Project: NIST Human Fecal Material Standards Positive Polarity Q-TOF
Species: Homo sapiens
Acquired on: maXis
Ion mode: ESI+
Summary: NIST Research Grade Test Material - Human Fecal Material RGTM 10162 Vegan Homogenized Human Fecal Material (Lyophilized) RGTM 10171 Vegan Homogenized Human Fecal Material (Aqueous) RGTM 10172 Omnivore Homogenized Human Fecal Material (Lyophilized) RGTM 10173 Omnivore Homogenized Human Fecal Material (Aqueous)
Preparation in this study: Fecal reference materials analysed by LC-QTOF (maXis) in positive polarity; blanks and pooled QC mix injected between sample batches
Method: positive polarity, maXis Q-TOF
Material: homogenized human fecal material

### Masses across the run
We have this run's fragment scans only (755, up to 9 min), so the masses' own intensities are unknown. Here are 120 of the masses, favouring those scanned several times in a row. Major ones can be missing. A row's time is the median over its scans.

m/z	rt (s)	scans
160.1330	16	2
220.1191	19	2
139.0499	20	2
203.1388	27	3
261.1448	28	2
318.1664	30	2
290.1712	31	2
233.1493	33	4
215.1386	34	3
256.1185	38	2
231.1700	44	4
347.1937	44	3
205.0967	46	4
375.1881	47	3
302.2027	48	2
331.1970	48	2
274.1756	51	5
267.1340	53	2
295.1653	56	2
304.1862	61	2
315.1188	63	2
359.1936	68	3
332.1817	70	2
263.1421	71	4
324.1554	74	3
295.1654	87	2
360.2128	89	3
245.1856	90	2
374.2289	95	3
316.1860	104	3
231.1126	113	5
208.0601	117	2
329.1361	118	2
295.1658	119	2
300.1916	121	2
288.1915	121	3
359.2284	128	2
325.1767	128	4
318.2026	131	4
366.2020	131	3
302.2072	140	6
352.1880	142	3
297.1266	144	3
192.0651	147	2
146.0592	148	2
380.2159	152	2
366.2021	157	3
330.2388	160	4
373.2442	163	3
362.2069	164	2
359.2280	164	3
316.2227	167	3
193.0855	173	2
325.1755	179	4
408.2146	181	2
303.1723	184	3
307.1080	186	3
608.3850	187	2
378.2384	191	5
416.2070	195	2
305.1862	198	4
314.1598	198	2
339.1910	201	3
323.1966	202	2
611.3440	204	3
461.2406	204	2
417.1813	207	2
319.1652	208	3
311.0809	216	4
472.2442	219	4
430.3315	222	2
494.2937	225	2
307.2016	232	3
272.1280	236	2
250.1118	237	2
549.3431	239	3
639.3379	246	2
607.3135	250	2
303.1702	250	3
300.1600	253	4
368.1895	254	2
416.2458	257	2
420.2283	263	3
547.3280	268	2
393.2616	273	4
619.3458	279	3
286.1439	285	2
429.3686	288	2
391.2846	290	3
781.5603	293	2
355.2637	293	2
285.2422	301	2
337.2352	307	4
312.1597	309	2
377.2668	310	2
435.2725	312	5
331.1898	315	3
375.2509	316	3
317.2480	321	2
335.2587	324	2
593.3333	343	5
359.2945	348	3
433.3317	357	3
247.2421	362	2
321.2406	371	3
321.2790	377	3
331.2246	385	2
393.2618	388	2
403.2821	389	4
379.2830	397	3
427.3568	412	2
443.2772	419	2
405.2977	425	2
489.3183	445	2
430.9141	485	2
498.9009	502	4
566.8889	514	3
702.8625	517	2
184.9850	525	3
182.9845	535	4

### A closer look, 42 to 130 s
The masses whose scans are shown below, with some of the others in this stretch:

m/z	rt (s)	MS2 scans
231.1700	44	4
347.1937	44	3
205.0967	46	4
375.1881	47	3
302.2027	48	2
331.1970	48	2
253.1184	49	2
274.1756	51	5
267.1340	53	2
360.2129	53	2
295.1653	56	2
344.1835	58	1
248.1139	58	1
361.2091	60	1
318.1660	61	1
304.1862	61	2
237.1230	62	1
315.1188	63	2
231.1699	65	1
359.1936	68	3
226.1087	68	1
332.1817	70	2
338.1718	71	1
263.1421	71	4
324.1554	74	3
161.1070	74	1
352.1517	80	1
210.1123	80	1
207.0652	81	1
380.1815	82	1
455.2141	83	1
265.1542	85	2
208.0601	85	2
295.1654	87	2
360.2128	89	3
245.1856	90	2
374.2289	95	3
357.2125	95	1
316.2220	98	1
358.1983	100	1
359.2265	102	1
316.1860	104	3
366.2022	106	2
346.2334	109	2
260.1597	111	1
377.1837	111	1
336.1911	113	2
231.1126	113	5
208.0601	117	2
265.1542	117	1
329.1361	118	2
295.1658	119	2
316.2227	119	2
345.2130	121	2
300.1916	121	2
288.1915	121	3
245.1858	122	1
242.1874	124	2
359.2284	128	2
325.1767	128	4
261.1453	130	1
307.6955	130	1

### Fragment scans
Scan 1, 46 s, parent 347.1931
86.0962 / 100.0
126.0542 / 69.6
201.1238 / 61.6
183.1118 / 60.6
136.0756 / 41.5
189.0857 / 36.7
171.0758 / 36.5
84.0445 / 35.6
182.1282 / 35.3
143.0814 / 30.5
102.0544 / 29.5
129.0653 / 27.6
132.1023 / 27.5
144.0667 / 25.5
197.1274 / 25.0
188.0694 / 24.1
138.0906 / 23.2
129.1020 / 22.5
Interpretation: Tentative composition C14H27N4O6+.
Peak formulas, by exact mass: 201.1238 C12H15N3+• | 197.1274 C10H17N2O2+ | 189.0857 C7H13N2O4+ | 188.0694 C11H10NO2+ | 183.1118 C9H15N2O2+ | 182.1282 C9H16N3O+ | 171.0758 C7H11N2O3+ | 144.0667 C9H8N2+• | 143.0814 C6H11N2O2+ | 138.0906 C8H12NO+ | 136.0756 C8H10NO+ | 132.1023 C6H14NO2+ | 129.1020 C6H13N2O+ | 129.0653 C5H9N2O2+ | 126.0542 C6H8NO2+ | 102.0544 C4H8NO2+ | 86.0962 C5H12N+ | 84.0445 C4H6NO+

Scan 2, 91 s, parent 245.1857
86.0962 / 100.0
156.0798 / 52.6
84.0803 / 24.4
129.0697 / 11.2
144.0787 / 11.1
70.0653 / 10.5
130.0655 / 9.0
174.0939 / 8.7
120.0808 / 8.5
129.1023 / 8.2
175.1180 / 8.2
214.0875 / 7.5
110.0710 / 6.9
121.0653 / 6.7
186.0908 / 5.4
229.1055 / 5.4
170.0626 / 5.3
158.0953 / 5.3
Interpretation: C12H25N2O3+; most likely C12H24N2O3 as [M+H]+. No structure assigned.
Peak formulas, by exact mass: 130.0655 C9H8N+ | 129.1023 C6H13N2O+ | 129.0697 C10H9+ | 121.0653 C8H9O+ | 86.0962 C5H12N+ | 84.0803 C5H10N+ | 70.0653 C4H8N+

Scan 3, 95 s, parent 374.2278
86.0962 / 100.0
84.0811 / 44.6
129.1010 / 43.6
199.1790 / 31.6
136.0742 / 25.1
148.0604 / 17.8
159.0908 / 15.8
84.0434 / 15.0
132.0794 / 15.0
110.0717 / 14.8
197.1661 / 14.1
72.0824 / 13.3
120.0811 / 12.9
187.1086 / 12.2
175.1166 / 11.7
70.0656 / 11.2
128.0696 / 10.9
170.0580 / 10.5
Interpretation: C17H32N3O6+; most likely C17H31N3O6 as [M+H]+. No structure assigned. A better scan would help confirm this.
Candidates for C17H31N3O6 [M+H]+, with the chance of each: Leu-Leu-Glu, CC(C)CC(N)C(=O)NC(CC(C)C)C(=O)NC(CCC(=O)O)C(=O)O (8%) | Ile-Ile-Glu, CCC(C)C(N)C(=O)NC(C(=O)NC(CCC(=O)O)C(=O)O)C(C)CC (4%) | not listed (88%)
Peak formulas, by exact mass: 199.1790 C11H23N2O+ | 187.1086 C11H13N3+• | 159.0908 C10H11N2+ | 148.0604 C5H10NO4+ | 136.0742 C8H10NO+ | 132.0794 C9H10N+ | 129.1010 C6H13N2O+ | 128.0696 C6H10NO2+ | 110.0717 C5H8N3+ | 86.0962 C5H12N+ | 84.0811 C5H10N+ | 84.0434 C4H6NO+ | 70.0656 C4H8N+

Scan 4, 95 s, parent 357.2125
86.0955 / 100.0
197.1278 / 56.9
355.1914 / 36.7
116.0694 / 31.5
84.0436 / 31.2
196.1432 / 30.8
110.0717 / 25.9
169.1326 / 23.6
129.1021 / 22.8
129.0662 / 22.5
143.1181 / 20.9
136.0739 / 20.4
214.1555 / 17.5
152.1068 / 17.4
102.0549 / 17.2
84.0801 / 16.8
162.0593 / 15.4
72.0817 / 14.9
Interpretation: Tentative composition C16H29N4O5+. This ion alone may not settle the call.
Peak formulas, by exact mass: 197.1278 C10H17N2O2+ | 196.1432 C10H18N3O+ | 169.1326 C9H17N2O+ | 152.1068 C9H14NO+ | 143.1181 C7H15N2O+ | 129.1021 C6H13N2O+ | 129.0662 C5H9N2O2+ | 116.0694 C5H10NO2+ | 102.0549 C4H8NO2+ | 86.0955 C5H12N+ | 84.0801 C5H10N+ | 84.0436 C4H6NO+

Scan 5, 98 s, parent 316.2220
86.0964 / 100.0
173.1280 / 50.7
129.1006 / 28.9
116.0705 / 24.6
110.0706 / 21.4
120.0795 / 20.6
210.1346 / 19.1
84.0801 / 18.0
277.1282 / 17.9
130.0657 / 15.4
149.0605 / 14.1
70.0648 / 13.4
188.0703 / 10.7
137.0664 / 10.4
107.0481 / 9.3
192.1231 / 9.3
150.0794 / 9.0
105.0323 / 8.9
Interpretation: Tentative composition C15H30N3O4+. This spectrum alone may not be enough to confirm it.
Peak formulas, by exact mass: 210.1346 C11H18N2O2+• | 192.1231 C8H18NO4+ | 173.1280 C8H17N2O2+ | 129.1006 C6H13N2O+ | 116.0705 C5H10NO2+ | 110.0706 C5H8N3+ | 107.0481 C7H7O+ | 105.0323 C7H5O+ | 86.0964 C5H12N+ | 84.0801 C5H10N+ | 70.0648 C4H8N+

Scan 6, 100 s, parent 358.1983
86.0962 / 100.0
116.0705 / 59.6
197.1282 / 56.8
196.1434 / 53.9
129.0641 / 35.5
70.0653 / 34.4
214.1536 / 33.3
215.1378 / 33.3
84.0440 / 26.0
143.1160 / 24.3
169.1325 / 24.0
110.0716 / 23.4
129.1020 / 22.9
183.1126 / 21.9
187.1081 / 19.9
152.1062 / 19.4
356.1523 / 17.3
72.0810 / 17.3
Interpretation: Tentative composition C16H28N3O6+. This spectrum alone may not be enough to confirm it.
Candidates for C16H27N3O6 [M+H]+, with the chance of each: Ile-Glu-Pro, CCC(C)C(N)C(=O)NC(CCC(=O)O)C(=O)N1CCCC1C(=O)O (14%) | Leu-Glu-Pro, CC(C)CC(N)C(=O)NC(CCC(=O)O)C(=O)N1CCCC1C(=O)O (4%) | not listed (82%)
Peak formulas, by exact mass: 215.1378 C10H19N2O3+ | 214.1536 C10H20N3O2+ | 197.1282 C10H17N2O2+ | 196.1434 C10H18N3O+ | 187.1081 C8H15N2O3+ | 183.1126 C9H15N2O2+ | 169.1325 C9H17N2O+ | 152.1062 C9H14NO+ | 143.1160 C7H15N2O+ | 129.1020 C6H13N2O+ | 129.0641 C5H9N2O2+ | 116.0705 C5H10NO2+ | 110.0716 C5H8N3+ | 86.0962 C5H12N+ | 84.0440 C4H6NO+ | 72.0810 C4H10N+ | 70.0653 C4H8N+

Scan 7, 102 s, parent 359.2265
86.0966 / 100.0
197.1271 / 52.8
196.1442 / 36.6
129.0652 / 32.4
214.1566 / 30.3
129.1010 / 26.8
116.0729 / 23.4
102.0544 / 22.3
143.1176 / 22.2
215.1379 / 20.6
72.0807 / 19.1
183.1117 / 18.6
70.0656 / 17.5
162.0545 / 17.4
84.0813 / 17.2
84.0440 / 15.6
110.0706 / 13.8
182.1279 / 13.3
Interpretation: [M+H]+ of C16H30N4O5; a weak lead is Gln-Val-Leu, CC(C)CC(NC(=O)C(NC(=O)C(N)CCC(N)=O)C(C)C)C(=O)O or something close to it.
Peak formulas, by exact mass: 215.1379 C10H19N2O3+ | 214.1566 C15H20N+ | 197.1271 C10H17N2O2+ | 196.1442 C10H18N3O+ | 183.1117 C9H15N2O2+ | 182.1279 C9H16N3O+ | 162.0545 C9H8NO2+ | 143.1176 C7H15N2O+ | 129.1010 C6H13N2O+ | 129.0652 C5H9N2O2+ | 110.0706 C5H8N3+ | 102.0544 C4H8NO2+ | 86.0966 C5H12N+ | 84.0813 C5H10N+ | 84.0440 C4H6NO+ | 72.0807 C4H10N+ | 70.0656 C4H8N+

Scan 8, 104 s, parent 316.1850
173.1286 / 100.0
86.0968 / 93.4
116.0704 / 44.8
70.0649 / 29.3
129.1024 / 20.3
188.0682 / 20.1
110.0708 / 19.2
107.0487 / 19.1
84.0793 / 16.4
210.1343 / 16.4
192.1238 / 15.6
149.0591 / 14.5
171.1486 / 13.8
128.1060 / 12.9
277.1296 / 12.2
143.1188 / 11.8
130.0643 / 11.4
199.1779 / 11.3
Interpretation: C14H26N3O5+; most likely C14H25N3O5 as [M+H]+. No structure assigned.
Peak formulas, by exact mass: 210.1343 C11H18N2O2+• | 192.1238 C11H16N2O+• | 173.1286 C8H17N2O2+ | 171.1486 C9H19N2O+ | 149.0591 C9H9O2+ | 130.0643 C9H8N+ | 129.1024 C6H13N2O+ | 128.1060 C7H14NO+ | 116.0704 C5H10NO2+ | 110.0708 C5H8N3+ | 107.0487 C7H7O+ | 86.0968 C5H12N+ | 84.0793 C5H10N+ | 70.0649 C4H8N+

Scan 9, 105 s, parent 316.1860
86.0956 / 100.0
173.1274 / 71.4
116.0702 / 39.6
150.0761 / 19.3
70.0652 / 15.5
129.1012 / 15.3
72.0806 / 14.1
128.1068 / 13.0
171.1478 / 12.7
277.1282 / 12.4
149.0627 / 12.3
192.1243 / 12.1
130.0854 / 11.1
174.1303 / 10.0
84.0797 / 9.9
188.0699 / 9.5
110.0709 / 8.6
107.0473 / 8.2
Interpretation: C14H26N3O5+; most likely C14H25N3O5 as [M+H]+. No structure assigned.
Peak formulas, by exact mass: 192.1243 C11H16N2O+• | 188.0699 C11H10NO2+ | 173.1274 C8H17N2O2+ | 171.1478 C9H19N2O+ | 150.0761 C5H12NO4+ | 130.0854 C6H12NO2+ | 129.1012 C6H13N2O+ | 128.1068 C7H14NO+ | 116.0702 C5H10NO2+ | 110.0709 C5H8N3+ | 86.0956 C5H12N+ | 84.0797 C5H10N+ | 72.0806 C4H10N+ | 70.0652 C4H8N+

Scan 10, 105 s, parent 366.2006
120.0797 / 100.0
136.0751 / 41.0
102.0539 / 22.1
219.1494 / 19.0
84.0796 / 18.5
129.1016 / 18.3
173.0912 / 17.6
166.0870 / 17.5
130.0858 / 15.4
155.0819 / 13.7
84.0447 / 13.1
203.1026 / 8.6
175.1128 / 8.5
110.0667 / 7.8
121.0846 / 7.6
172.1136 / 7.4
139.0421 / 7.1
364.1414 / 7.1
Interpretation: C18H28N3O5+; most likely C18H27N3O5 as [M+H]+. No structure assigned. A better scan would help confirm this.
Peak formulas, by exact mass: 219.1494 C13H19N2O+ | 203.1026 C8H15N2O4+ | 173.0912 C7H13N2O3+ | 136.0751 C8H10NO+ | 130.0858 C6H12NO2+ | 129.1016 C6H13N2O+ | 102.0539 C4H8NO2+ | 84.0796 C5H10N+ | 84.0447 C4H6NO+

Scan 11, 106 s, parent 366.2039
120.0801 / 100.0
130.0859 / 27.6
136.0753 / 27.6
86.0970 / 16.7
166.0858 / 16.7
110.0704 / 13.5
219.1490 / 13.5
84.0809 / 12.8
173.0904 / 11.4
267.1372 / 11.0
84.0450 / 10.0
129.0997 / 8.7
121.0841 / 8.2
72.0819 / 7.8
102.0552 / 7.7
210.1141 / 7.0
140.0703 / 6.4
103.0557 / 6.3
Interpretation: C18H28N3O5+; most likely C18H27N3O5 as [M+H]+. No structure assigned.
Peak formulas, by exact mass: 219.1490 C13H19N2O+ | 173.0904 C7H13N2O3+ | 166.0858 C9H12NO2+ | 140.0703 C7H10NO2+ | 136.0753 C8H10NO+ | 130.0859 C6H12NO2+ | 110.0704 C5H8N3+ | 102.0552 C4H8NO2+ | 86.0970 C5H12N+ | 84.0809 C5H10N+ | 84.0450 C4H6NO+

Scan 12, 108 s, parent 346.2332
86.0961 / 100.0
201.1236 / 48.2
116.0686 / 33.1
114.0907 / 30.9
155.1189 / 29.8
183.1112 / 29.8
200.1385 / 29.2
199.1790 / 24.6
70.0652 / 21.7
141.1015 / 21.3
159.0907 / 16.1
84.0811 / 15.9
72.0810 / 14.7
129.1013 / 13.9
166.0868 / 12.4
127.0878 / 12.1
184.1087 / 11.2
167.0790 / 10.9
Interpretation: C16H32N3O5+; most likely C16H31N3O5 as [M+H]+. No structure assigned.
Peak formulas, by exact mass: 201.1236 C9H17N2O3+ | 200.1385 C9H18N3O2+ | 199.1790 C11H23N2O+ | 183.1112 C9H15N2O2+ | 159.0907 C10H11N2+ | 141.1015 C7H13N2O+ | 129.1013 C6H13N2O+ | 114.0907 C6H12NO+ | 86.0961 C5H12N+ | 84.0811 C5H10N+ | 72.0810 C4H10N+ | 70.0652 C4H8N+

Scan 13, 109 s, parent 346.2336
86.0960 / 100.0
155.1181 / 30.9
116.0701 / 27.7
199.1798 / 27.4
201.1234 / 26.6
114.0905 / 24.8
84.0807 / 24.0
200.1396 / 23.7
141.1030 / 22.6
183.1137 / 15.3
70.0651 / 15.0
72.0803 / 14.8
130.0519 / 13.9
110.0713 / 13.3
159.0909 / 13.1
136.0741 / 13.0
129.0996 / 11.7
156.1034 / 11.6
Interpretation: C16H32N3O5+; most likely C16H31N3O5 as [M+H]+. No structure assigned. A better scan would help confirm this.
Peak formulas, by exact mass: 201.1234 C9H17N2O3+ | 199.1798 C11H23N2O+ | 159.0909 C10H11N2+ | 155.1181 C8H15N2O+ | 136.0741 C8H10NO+ | 130.0519 C8H6N2+• | 116.0701 C5H10NO2+ | 114.0905 C6H12NO+ | 110.0713 C5H8N3+ | 86.0960 C5H12N+ | 84.0807 C5H10N+ | 72.0803 C4H10N+ | 70.0651 C4H8N+

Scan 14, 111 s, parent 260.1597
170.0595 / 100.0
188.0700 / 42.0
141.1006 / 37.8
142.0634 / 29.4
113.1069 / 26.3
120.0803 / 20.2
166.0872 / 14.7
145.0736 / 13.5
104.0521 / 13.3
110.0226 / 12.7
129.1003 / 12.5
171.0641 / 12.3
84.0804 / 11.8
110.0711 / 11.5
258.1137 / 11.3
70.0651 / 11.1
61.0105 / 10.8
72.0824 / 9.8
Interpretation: By mass alone: 113.1069 C6H13N2+, 110.0226 C5H4NO2+, 84.0804 C5H10N+, 70.0651 C4H8N+. No formula scored well. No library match.

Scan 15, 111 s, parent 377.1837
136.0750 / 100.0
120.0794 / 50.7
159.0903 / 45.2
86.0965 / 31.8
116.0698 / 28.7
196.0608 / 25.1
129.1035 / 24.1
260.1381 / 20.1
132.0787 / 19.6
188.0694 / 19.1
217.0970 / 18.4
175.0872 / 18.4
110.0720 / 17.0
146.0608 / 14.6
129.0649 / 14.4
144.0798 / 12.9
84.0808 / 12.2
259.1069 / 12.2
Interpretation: [M+H]+ of C18H24N4O5; a weak lead is CC(NC(=O)C(Cc1c[nH]c2ccccc12)NC(=O)C(N)C(C)O)C(=O)O or something close to it.
Candidates for C18H24N4O5 [M+H]+, with the chance of each: CC(NC(=O)C(Cc1c[nH]c2ccccc12)NC(=O)C(N)C(C)O)C(=O)O (41%) | not listed (59%)
Peak formulas, by exact mass: 260.1381 C14H18N3O2+ | 259.1069 C14H15N2O3+ | 217.0970 C12H13N2O2+ | 196.0608 C9H10NO4+ | 188.0694 C11H10NO2+ | 159.0903 C10H11N2+ | 144.0798 C10H10N+ | 136.0750 C8H10NO+ | 129.0649 C5H9N2O2+ | 116.0698 C5H10NO2+ | 86.0965 C5H12N+ | 84.0808 C5H10N+

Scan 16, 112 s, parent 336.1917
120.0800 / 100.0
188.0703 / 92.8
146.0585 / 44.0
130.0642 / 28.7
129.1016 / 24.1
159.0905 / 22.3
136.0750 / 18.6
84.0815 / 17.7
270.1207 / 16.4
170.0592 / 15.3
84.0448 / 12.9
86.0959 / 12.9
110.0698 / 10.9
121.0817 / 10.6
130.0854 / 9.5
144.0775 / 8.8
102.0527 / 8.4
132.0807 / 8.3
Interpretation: C17H26N3O4+; most likely C17H25N3O4 as [M+H]+. No structure assigned. A better scan would help confirm this.
Candidates for C17H25N3O4 [M+H]+, with the chance of each: Phe-Ala-Val, CC(NC(=O)C(N)Cc1ccccc1)C(=O)NC(C(=O)O)C(C)C (7%) | CC(=O)NC(Cc1ccccc1)C(=O)NC(CCCCN)C(=O)O (3%) | not listed (90%)
Peak formulas, by exact mass: 270.1207 C15H16N3O2+ | 188.0703 C11H10NO2+ | 170.0592 C11H8NO+ | 159.0905 C10H11N2+ | 146.0585 C9H8NO+ | 136.0750 C8H10NO+ | 132.0807 C9H10N+ | 130.0854 C6H12NO2+ | 130.0642 C9H8N+ | 129.1016 C6H13N2O+ | 110.0698 C5H8N3+ | 86.0959 C5H12N+ | 84.0448 C4H6NO+

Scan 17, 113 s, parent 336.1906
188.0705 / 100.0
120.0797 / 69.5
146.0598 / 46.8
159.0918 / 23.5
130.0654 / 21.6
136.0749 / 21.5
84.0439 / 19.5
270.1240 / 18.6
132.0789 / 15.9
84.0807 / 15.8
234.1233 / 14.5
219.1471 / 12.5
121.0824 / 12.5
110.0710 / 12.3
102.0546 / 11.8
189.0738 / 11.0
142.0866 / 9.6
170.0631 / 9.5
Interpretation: C17H26N3O4+; most likely C17H25N3O4 as [M+H]+. No structure assigned. A better scan would help confirm this.
Candidates for C17H25N3O4 [M+H]+, with the chance of each: Phe-Ala-Val, CC(NC(=O)C(N)Cc1ccccc1)C(=O)NC(C(=O)O)C(C)C (7%) | CC(=O)NC(Cc1ccccc1)C(=O)NC(CCCCN)C(=O)O (3%) | not listed (90%)
Peak formulas, by exact mass: 234.1233 C12H16N3O2+ | 219.1471 C13H19N2O+ | 188.0705 C11H10NO2+ | 159.0918 C10H11N2+ | 146.0598 C9H8NO+ | 142.0866 C7H12NO2+ | 136.0749 C8H10NO+ | 130.0654 C9H8N+ | 110.0710 C5H8N3+ | 102.0546 C4H8NO2+ | 84.0807 C5H10N+ | 84.0439 C4H6NO+

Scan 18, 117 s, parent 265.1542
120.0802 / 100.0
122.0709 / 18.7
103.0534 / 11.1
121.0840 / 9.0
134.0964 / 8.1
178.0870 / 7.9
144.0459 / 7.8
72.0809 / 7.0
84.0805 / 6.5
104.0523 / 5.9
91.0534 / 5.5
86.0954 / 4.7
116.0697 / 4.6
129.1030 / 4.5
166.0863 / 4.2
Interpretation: C14H21N2O3+; most likely C14H20N2O3 as [M+H]+. No structure assigned. A better scan would help confirm this.
Peak formulas, by exact mass: 166.0863 C9H12NO2+ | 134.0964 C9H12N+ | 122.0709 C8H10O+• | 116.0697 C5H10NO2+ | 103.0534 C8H7+ | 91.0534 C7H7+ | 86.0954 C5H12N+ | 84.0805 C5H10N+ | 72.0809 C4H10N+

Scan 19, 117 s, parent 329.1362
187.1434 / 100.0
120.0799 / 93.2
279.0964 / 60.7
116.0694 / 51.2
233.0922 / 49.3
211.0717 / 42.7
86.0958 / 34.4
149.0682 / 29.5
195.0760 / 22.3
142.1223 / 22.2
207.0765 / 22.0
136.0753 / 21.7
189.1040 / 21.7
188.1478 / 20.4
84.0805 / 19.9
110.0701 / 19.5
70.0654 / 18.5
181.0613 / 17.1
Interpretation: Probably not a sample metabolite as such: calcium adduct ion, CaC10H27NO8+.

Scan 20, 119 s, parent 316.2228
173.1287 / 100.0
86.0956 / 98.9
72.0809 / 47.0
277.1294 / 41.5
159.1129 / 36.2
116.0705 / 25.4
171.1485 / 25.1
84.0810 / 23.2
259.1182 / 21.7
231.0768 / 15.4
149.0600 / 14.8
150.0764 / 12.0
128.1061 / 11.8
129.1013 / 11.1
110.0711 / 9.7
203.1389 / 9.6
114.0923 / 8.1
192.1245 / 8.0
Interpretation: Tentative composition C15H30N3O4+.
Peak formulas, by exact mass: 203.1389 C9H19N2O3+ | 173.1287 C8H17N2O2+ | 171.1485 C9H19N2O+ | 159.1129 C7H15N2O2+ | 150.0764 C5H12NO4+ | 149.0600 C9H9O2+ | 129.1013 C6H13N2O+ | 128.1061 C7H14NO+ | 116.0705 C5H10NO2+ | 110.0711 C5H8N3+ | 86.0956 C5H12N+ | 84.0810 C5H10N+ | 72.0809 C4H10N+

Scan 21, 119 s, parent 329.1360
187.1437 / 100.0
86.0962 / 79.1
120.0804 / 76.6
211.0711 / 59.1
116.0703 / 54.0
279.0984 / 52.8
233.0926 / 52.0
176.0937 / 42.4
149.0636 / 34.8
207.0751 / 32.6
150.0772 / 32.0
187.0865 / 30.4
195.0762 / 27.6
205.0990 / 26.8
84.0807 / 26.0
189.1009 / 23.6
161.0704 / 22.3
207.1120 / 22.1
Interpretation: Probably not a sample metabolite as such: calcium adduct ion, CaC10H27NO8+.

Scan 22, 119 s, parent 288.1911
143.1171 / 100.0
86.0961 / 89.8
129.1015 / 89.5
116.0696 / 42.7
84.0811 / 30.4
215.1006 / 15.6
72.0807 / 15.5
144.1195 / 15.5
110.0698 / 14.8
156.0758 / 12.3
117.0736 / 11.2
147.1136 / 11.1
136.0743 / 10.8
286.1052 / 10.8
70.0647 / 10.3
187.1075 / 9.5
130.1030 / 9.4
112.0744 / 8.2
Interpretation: Tentative composition C13H26N3O4+.
Peak formulas, by exact mass: 215.1006 C9H15N2O4+ | 187.1075 C8H15N2O3+ | 156.0758 C6H10N3O2+ | 143.1171 C7H15N2O+ | 136.0743 C8H10NO+ | 129.1015 C6H13N2O+ | 116.0696 C5H10NO2+ | 112.0744 C6H10NO+ | 110.0698 C5H8N3+ | 86.0961 C5H12N+ | 84.0811 C5H10N+ | 72.0807 C4H10N+ | 70.0647 C4H8N+

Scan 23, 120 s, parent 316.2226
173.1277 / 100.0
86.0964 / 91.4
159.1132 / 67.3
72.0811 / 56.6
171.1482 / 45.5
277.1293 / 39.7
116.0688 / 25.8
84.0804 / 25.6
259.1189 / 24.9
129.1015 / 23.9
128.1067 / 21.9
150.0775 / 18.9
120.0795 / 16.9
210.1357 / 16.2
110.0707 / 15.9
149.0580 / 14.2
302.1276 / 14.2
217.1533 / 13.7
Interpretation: Tentative composition C15H30N3O4+.
Peak formulas, by exact mass: 217.1533 C10H21N2O3+ | 210.1357 C11H18N2O2+• | 173.1277 C8H17N2O2+ | 171.1482 C9H19N2O+ | 150.0775 C8H10N2O+• | 129.1015 C6H13N2O+ | 128.1067 C7H14NO+ | 110.0707 C5H8N3+ | 86.0964 C5H12N+ | 84.0804 C5H10N+ | 72.0811 C4H10N+

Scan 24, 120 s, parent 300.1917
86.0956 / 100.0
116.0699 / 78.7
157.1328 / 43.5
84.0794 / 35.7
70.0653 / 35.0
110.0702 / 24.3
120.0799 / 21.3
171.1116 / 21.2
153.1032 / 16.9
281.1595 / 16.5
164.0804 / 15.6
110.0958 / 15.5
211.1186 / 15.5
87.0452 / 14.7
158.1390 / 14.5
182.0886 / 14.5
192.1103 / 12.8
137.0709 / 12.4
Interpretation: Tentative composition C14H26N3O4+. A better scan would help confirm this.
Candidates for C14H25N3O4 [M+H]+, with the chance of each: Leu-Ala-Pro, CC(C)CC(N)C(=O)NC(C)C(=O)N1CCCC1C(=O)O (16%) | Ala-Ile-Pro, CCC(C)C(NC(=O)C(C)N)C(=O)N1CCCC1C(=O)O (10%) | Ile-Ala-Pro, CCC(C)C(N)C(=O)NC(C)C(=O)N1CCCC1C(=O)O (8%) | Ala-Leu-Pro, CC(C)CC(NC(=O)C(C)N)C(=O)N1CCCC1C(=O)O (6%) | not listed (60%)
Peak formulas, by exact mass: 211.1186 C11H17NO3+• | 171.1116 C8H15N2O2+ | 164.0804 C8H10N3O+ | 157.1328 C8H17N2O+ | 137.0709 C7H9N2O+ | 116.0699 C5H10NO2+ | 110.0958 C7H12N+ | 110.0702 C5H8N3+ | 86.0956 C5H12N+ | 84.0794 C5H10N+ | 70.0653 C4H8N+

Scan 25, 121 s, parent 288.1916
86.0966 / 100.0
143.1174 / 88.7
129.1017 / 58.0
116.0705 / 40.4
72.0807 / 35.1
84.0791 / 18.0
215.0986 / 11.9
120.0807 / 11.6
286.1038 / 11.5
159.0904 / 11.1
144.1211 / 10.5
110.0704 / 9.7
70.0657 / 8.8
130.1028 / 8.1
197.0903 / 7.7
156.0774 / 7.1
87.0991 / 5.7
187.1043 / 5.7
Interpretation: C13H26N3O4+; most likely C13H25N3O4 as [M+H]+. No structure assigned. A better scan would help confirm this.
Candidates for C13H25N3O4 [M+H]+, with the chance of each: Gly-Ile-Val, CCC(C)C(NC(=O)CN)C(=O)NC(C(=O)O)C(C)C (33%) | Gly-Leu-Val, CC(C)CC(NC(=O)CN)C(=O)NC(C(=O)O)C(C)C (13%) | Ile-Gly-Val, CCC(C)C(N)C(=O)NCC(=O)NC(C(=O)O)C(C)C (5%) | not listed (49%)
Peak formulas, by exact mass: 159.0904 C10H11N2+ | 143.1174 C7H15N2O+ | 129.1017 C6H13N2O+ | 116.0705 C5H10NO2+ | 110.0704 C5H8N3+ | 86.0966 C5H12N+ | 72.0807 C4H10N+ | 70.0657 C4H8N+

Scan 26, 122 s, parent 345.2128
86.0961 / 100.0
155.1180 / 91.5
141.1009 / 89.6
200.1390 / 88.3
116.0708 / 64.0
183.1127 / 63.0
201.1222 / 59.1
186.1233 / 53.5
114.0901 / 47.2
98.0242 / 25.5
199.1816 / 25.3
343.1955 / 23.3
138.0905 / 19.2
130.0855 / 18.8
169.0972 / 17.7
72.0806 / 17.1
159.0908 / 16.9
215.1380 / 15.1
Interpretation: C15H29N4O5+; most likely C15H28N4O5 as [M+H]+. No structure assigned.
Candidates for C15H28N4O5 [M+H]+, with the chance of each: Asn-Leu-Val, CC(C)CC(NC(=O)C(N)CC(N)=O)C(=O)NC(C(=O)O)C(C)C (7%) | Asn-Ile-Val, CCC(C)C(NC(=O)C(N)CC(N)=O)C(=O)NC(C(=O)O)C(C)C (6%) | not listed (87%)
Peak formulas, by exact mass: 215.1380 C10H19N2O3+ | 201.1222 C9H17N2O3+ | 200.1390 C9H18N3O2+ | 186.1233 C8H16N3O2+ | 183.1127 C9H15N2O2+ | 169.0972 C8H13N2O2+ | 159.0908 C10H11N2+ | 155.1180 C8H15N2O+ | 141.1009 C7H13N2O+ | 138.0905 C8H12NO+ | 130.0855 C6H12NO2+ | 116.0708 C5H10NO2+ | 114.0901 C6H12NO+ | 98.0242 C4H4NO2+ | 86.0961 C5H12N+ | 72.0806 C4H10N+

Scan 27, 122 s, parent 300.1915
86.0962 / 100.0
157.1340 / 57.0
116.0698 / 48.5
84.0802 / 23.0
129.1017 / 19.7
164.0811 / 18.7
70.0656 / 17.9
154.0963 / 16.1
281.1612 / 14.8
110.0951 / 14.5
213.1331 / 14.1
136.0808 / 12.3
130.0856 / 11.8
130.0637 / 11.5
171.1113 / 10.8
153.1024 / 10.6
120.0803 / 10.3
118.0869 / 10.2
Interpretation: Tentative composition C14H26N3O4+. A better scan would help confirm this.
Candidates for C14H25N3O4 [M+H]+, with the chance of each: Leu-Ala-Pro, CC(C)CC(N)C(=O)NC(C)C(=O)N1CCCC1C(=O)O (16%) | Ala-Ile-Pro, CCC(C)C(NC(=O)C(C)N)C(=O)N1CCCC1C(=O)O (10%) | Ile-Ala-Pro, CCC(C)C(N)C(=O)NC(C)C(=O)N1CCCC1C(=O)O (8%) | Ala-Leu-Pro, CC(C)CC(NC(=O)C(C)N)C(=O)N1CCCC1C(=O)O (6%) | not listed (60%)
Peak formulas, by exact mass: 171.1113 C8H15N2O2+ | 164.0811 C8H10N3O+ | 154.0963 C7H12N3O+ | 153.1024 C8H13N2O+ | 130.0856 C6H12NO2+ | 130.0637 C9H8N+ | 129.1017 C6H13N2O+ | 116.0698 C5H10NO2+ | 110.0951 C7H12N+ | 86.0962 C5H12N+ | 84.0802 C5H10N+ | 70.0656 C4H8N+

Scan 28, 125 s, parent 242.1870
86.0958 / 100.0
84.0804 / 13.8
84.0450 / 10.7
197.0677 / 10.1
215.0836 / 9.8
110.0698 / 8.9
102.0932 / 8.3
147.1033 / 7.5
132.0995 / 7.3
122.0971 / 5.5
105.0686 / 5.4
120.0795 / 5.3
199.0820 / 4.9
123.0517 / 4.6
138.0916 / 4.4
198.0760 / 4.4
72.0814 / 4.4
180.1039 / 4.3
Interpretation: By mass alone: 105.0686 C8H9+, 86.0958 C5H12N+, 84.0804 C5H10N+, 84.0450 C4H6NO+. Commonly read as 86.0958 (leucine or isoleucine immonium), though other structures fit. Tentative formulas, best first: C12H24N3O2+ 0.09. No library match.

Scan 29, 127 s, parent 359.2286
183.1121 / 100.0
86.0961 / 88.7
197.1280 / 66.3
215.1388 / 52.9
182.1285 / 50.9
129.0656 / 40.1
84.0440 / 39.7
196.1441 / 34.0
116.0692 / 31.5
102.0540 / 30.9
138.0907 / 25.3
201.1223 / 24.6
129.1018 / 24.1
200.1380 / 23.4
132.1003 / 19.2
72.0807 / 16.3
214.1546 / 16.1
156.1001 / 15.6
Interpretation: [M+H]+ of C16H30N4O5; a weak lead is Gln-Val-Leu, CC(C)CC(NC(=O)C(NC(=O)C(N)CCC(N)=O)C(C)C)C(=O)O or something close to it.
Candidates for C16H30N4O5 [M+H]+, with the chance of each: Gln-Val-Leu, CC(C)CC(NC(=O)C(NC(=O)C(N)CCC(N)=O)C(C)C)C(=O)O (33%) | Gln-Val-Ile, CCC(C)C(NC(=O)C(NC(=O)C(N)CCC(N)=O)C(C)C)C(=O)O (12%) | not listed (55%)
Peak formulas, by exact mass: 215.1388 C10H19N2O3+ | 214.1546 C10H20N3O2+ | 201.1223 C9H17N2O3+ | 200.1380 C9H18N3O2+ | 197.1280 C10H17N2O2+ | 196.1441 C10H18N3O+ | 183.1121 C9H15N2O2+ | 182.1285 C9H16N3O+ | 138.0907 C8H12NO+ | 129.1018 C6H13N2O+ | 129.0656 C5H9N2O2+ | 116.0692 C5H10NO2+ | 102.0540 C4H8NO2+ | 86.0961 C5H12N+ | 84.0440 C4H6NO+ | 72.0807 C4H10N+

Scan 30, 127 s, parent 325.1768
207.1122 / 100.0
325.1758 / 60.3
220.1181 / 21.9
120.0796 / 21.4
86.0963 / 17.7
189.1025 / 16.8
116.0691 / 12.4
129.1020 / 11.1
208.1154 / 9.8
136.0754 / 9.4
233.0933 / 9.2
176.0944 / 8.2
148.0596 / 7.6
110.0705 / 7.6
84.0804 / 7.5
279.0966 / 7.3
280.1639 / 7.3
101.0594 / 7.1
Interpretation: Probably not a sample metabolite as such: calcium adduct ion, CaC12H31NO6+.

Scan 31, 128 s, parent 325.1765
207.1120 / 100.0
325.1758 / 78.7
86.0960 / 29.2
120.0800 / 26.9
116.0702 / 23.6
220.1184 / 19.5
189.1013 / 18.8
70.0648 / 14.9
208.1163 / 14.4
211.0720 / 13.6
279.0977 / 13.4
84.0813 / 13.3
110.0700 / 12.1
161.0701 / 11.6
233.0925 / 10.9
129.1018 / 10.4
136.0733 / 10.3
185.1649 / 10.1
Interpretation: Tentative composition C16H25N2O5+. A better scan would help confirm this.
Peak formulas, by exact mass: 325.1758 precursor | 220.1184 C12H16N2O2+• | 207.1120 C11H15N2O2+ | 189.1013 C11H13N2O+ | 185.1649 C10H21N2O+ | 161.0701 C9H9N2O+ | 129.1018 C6H13N2O+ | 116.0702 C5H10NO2+ | 86.0960 C5H12N+ | 84.0813 C5H10N+ | 70.0648 C4H8N+

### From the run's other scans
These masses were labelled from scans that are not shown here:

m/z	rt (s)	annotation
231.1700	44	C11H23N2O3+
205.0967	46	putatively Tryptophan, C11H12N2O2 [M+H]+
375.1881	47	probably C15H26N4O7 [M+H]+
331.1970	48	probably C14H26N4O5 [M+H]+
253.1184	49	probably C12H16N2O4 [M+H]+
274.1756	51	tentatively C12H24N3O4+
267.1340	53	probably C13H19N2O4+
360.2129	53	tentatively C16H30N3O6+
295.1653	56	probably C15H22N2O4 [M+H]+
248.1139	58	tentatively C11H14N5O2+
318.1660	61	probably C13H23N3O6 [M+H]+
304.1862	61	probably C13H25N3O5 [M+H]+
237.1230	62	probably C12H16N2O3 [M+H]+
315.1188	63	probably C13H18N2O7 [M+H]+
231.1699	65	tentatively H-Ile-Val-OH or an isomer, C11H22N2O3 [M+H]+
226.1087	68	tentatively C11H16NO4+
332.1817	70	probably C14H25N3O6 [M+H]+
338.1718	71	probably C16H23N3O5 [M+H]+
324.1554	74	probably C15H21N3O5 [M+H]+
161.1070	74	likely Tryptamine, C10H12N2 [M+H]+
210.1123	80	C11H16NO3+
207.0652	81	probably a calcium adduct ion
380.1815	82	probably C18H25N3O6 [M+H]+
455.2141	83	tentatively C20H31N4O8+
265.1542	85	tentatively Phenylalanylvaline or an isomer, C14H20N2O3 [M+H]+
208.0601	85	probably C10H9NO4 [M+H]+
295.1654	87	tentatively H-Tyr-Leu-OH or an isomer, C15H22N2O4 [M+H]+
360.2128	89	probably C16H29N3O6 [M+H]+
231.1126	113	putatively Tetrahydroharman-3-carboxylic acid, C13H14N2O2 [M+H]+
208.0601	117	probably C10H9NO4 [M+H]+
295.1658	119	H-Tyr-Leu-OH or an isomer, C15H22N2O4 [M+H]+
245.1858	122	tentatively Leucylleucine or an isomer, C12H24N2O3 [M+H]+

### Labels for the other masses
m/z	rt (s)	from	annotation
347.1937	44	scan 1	tentatively C14H27N4O6+
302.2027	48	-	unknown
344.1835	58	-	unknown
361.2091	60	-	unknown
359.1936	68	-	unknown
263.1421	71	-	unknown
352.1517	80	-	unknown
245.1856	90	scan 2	probably C12H24N2O3 [M+H]+
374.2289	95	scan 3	probably C17H31N3O6 [M+H]+
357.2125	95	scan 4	tentatively C16H29N4O5+
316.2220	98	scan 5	tentatively C15H30N3O4+
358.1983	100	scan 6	tentatively C16H28N3O6+
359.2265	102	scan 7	tentatively Gln-Val-Leu or an isomer, C16H30N4O5 [M+H]+
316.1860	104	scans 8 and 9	probably C14H25N3O5 [M+H]+
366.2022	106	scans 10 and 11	probably C18H27N3O5 [M+H]+
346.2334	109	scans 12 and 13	probably C16H31N3O5 [M+H]+
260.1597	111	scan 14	unknown
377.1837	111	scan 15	tentatively CC(NC(=O)C(Cc1c[nH]c2ccccc12)NC(=O)C(N)C(C)O)C(=O)O or an isomer, C18H24N4O5 [M+H]+
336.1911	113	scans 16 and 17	probably C17H25N3O4 [M+H]+
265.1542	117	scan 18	probably C14H20N2O3 [M+H]+
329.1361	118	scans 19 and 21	probably a calcium adduct ion
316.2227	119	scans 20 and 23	tentatively C15H30N3O4+
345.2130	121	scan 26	probably C15H28N4O5 [M+H]+
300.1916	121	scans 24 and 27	tentatively C14H26N3O4+
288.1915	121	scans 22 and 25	probably C13H25N3O4 [M+H]+
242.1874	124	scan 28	unknown
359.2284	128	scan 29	tentatively Gln-Val-Leu or an isomer, C16H30N4O5 [M+H]+
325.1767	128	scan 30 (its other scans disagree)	probably a calcium adduct ion
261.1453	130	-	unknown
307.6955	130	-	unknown